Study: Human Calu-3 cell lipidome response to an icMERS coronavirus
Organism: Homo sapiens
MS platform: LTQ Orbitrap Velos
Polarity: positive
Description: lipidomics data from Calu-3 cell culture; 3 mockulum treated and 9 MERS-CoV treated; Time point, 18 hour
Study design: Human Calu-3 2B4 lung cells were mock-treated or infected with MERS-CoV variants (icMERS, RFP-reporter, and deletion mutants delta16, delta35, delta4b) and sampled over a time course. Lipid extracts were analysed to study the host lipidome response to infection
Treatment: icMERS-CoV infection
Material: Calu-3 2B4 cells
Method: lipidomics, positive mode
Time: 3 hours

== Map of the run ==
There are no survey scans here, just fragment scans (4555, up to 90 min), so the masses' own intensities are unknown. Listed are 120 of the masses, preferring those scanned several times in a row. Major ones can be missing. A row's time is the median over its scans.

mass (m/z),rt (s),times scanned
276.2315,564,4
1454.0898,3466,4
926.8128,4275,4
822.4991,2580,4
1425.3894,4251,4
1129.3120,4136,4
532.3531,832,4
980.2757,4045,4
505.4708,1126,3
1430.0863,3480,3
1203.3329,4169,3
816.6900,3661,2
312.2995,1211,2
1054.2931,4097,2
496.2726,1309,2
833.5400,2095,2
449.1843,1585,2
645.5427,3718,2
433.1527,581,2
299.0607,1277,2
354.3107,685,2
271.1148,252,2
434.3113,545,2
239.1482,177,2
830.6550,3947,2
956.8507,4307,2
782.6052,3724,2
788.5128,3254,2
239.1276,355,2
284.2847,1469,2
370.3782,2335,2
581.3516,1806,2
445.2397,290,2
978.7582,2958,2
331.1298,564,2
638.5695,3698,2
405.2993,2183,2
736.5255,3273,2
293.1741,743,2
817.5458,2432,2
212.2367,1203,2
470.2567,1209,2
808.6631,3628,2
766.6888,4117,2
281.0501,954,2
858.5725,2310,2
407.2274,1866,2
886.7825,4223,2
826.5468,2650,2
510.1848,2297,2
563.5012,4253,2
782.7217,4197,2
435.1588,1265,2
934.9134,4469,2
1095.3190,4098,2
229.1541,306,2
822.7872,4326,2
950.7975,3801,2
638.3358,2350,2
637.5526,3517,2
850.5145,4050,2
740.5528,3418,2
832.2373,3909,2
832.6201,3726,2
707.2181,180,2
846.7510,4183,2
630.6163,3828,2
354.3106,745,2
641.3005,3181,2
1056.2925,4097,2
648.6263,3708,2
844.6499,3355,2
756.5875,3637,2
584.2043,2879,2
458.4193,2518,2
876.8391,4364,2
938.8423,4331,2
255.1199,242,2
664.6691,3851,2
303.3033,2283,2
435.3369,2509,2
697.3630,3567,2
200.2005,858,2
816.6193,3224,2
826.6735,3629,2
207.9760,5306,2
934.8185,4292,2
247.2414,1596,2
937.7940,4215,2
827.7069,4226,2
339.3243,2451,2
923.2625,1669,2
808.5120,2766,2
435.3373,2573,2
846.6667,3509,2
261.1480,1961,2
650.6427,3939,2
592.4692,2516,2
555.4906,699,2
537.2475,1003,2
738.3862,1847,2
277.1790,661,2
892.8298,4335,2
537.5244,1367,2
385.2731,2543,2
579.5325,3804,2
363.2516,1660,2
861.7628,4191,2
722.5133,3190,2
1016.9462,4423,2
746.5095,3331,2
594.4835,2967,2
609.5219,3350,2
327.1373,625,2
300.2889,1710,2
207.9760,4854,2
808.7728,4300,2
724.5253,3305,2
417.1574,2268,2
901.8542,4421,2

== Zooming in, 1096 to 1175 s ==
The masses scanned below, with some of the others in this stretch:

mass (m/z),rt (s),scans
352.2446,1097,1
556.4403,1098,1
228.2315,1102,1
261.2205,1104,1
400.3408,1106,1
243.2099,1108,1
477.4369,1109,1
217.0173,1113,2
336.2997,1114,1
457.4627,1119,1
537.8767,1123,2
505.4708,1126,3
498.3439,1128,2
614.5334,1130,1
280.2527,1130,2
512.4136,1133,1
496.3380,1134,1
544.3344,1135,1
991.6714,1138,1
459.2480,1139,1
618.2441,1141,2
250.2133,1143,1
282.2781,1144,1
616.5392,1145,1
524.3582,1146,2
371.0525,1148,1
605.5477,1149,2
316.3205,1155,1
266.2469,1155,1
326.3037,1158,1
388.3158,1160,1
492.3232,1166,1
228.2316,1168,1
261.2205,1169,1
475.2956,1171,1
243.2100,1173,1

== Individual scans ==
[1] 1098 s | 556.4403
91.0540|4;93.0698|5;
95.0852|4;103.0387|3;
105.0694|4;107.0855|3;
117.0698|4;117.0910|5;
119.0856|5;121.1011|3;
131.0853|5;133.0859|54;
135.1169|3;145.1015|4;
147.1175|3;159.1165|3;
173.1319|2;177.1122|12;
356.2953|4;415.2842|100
Ion formula C28H62NO9+; adduct and structure open. Much of the strong signal is not assigned to this ion.

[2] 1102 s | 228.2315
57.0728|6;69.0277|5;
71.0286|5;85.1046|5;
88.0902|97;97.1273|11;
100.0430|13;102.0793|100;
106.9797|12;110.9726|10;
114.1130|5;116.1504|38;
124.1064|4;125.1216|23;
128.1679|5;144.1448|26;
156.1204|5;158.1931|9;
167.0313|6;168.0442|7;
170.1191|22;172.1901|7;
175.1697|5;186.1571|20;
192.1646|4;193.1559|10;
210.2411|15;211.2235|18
Ion formula probably C14H30NO+. Much of the strong signal is not assigned to this ion.

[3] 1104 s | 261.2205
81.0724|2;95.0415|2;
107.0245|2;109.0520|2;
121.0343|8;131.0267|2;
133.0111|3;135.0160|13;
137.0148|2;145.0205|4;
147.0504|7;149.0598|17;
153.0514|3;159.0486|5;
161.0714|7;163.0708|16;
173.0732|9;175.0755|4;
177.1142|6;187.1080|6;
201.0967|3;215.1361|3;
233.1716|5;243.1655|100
Ion formula C18H29O+; adduct and structure open. This scan alone may not settle the call. Much of the strong signal is not assigned to this ion.

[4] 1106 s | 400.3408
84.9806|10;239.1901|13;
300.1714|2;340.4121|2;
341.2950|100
Ion formula C23H46NO4+; adduct and structure open. This scan alone may not settle the call.

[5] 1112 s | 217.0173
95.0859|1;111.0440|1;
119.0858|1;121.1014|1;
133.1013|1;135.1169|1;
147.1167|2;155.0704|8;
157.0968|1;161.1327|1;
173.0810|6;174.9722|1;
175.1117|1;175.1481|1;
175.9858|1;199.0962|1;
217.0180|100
Fragments with one fitting formula: 111.0440 C6H7O2+. No confident formula. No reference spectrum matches.

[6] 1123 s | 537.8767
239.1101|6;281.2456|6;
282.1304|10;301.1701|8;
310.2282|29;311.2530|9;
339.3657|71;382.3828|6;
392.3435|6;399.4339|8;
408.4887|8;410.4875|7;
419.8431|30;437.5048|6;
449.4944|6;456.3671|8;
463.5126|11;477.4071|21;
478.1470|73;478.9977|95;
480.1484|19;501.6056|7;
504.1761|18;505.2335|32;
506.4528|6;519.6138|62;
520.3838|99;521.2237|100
Likely inorganic or metal-containing ion. This scan alone may not settle the call. (p = 0.78)

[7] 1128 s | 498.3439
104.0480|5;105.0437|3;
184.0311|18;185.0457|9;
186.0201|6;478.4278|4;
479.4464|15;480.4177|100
Ion formula probably C24H51NO7P+. What was isolated is the M+2 isotope of that ion.

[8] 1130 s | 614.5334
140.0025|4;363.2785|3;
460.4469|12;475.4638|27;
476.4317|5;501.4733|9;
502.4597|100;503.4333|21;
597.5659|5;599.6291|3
Likely inorganic or metal-containing ion. This scan alone may not settle the call. (p = 0.78)

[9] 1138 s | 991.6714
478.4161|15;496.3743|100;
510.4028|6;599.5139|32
Ion formula probably C48H101N2O14P2+. This scan alone may not settle the call. (p = 0.81).
Peak assignments:
- m/z 496.3743 C25H55NO6P+

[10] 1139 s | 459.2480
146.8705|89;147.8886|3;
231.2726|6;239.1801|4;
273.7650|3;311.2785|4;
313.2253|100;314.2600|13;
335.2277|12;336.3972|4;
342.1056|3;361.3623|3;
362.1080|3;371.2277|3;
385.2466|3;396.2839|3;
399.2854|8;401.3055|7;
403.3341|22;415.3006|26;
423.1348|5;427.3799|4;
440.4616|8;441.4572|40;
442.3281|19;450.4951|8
Ion formula probably C21H41NaO7P+. This scan alone may not settle the call.

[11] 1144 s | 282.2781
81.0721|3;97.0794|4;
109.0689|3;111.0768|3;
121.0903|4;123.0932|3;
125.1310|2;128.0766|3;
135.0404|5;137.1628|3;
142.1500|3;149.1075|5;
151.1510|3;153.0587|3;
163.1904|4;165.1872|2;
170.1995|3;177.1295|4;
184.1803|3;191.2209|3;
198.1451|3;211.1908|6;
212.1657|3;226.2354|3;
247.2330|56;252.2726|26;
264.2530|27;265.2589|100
Ion formula probably C18H36NO+. Much of the strong signal is not assigned to this ion.

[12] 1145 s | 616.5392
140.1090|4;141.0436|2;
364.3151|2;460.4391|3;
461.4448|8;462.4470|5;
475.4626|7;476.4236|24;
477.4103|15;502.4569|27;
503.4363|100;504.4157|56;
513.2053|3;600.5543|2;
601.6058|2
Candidate ion formulas, none certain: C38H70N3O3+, score 0.08. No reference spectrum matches.

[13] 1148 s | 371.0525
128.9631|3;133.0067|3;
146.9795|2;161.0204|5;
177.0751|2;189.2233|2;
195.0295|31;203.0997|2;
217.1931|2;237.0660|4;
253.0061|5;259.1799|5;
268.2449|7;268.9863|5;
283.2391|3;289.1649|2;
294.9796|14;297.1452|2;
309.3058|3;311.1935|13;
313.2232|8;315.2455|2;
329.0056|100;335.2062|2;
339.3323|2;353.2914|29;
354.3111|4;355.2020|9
Likely metal adduct ion. This scan alone may not settle the call. (p = 0.76)

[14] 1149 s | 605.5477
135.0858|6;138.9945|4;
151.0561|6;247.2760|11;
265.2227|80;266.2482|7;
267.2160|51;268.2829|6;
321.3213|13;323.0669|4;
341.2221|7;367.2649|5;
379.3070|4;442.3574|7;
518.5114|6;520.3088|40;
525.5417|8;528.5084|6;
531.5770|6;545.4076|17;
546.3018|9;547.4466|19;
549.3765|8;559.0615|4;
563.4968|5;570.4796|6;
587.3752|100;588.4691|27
Ion formula C39H73O4+; adduct and structure open. This scan alone may not settle the call.

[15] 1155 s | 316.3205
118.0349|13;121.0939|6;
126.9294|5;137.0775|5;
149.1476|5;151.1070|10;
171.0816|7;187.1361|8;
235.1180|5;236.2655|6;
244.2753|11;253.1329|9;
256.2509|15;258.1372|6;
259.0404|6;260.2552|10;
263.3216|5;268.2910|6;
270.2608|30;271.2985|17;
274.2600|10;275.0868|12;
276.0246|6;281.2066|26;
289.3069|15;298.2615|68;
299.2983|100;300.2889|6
Ion formula probably C19H42NO2+. Much of the strong signal is not assigned to this ion.

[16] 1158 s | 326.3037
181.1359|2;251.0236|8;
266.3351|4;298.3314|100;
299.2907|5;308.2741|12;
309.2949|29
Ion formula C20H40NO2+; adduct and structure open. This scan alone may not settle the call. Much of the strong signal is not assigned to this ion.

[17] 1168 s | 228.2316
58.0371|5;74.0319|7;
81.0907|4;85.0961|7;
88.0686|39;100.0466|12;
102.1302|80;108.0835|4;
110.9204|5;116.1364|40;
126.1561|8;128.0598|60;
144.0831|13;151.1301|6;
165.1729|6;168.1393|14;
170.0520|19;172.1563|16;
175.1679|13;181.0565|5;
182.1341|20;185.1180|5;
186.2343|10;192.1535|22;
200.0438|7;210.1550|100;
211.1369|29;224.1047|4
Ion formula probably C14H30NO+. Much of the strong signal is not assigned to this ion.

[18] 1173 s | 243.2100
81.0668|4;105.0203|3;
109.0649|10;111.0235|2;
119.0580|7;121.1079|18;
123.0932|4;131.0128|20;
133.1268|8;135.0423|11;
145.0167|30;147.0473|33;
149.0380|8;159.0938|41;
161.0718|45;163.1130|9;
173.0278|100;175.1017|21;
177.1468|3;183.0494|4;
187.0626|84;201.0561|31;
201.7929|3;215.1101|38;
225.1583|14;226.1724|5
Ion formula C18H27+; adduct and structure open. This scan alone may not settle the call. Much of the strong signal is not assigned to this ion.

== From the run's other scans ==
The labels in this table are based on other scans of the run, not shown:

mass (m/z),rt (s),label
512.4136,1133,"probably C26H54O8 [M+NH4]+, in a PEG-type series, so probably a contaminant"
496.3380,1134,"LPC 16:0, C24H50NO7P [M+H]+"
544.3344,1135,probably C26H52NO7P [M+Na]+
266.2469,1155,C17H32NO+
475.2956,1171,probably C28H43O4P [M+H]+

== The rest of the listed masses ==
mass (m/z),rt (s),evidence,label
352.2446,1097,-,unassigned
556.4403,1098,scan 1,"probably C28H62NO9+ (the spectrum may be mixed), in a PEG-type series, so probably a contaminant"
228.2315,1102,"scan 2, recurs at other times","tentatively C14H30NO+ (the spectrum may be mixed) (perhaps background, or a peak's tail)"
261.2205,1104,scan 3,probably C18H29O+ (the spectrum may be mixed)
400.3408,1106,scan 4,probably C23H46NO4+
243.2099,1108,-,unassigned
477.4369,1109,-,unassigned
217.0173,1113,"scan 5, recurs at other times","unassigned (perhaps background, or a peak's tail)"
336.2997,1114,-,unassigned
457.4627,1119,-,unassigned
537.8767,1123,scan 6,probably an inorganic or metal-containing ion
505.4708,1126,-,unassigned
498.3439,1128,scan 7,perhaps an isotope peak of C24H51NO7P+
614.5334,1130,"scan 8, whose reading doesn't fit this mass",unassigned
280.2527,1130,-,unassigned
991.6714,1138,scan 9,tentatively C48H101N2O14P2+
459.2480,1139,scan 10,tentatively C21H41NaO7P+
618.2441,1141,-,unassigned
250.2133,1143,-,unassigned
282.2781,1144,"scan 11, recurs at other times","tentatively C18H36NO+ (the spectrum may be mixed) (perhaps background, or a peak's tail)"
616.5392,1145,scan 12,unassigned
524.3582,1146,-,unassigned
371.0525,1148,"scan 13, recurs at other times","probably a metal adduct ion (perhaps background, or a peak's tail)"
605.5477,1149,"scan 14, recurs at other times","probably C39H73O4+ (perhaps background, or a peak's tail)"
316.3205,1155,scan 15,tentatively C19H42NO2+ (the spectrum may be mixed)
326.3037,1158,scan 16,probably C20H40NO2+ (the spectrum may be mixed)
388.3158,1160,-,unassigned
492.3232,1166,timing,probably [M+NH4]+ of the molecule that gives 475.2956 (C28H43O4P)
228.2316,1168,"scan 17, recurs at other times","tentatively C14H30NO+ (the spectrum may be mixed) (perhaps background, or a peak's tail)"
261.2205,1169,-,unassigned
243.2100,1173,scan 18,probably C18H27+ (the spectrum may be mixed)

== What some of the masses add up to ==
- At 1171 s, 2 masses probably come from one molecule, C28H43O4P: 475.2956 [M+H]+ and 492.3232 [M+NH4]+.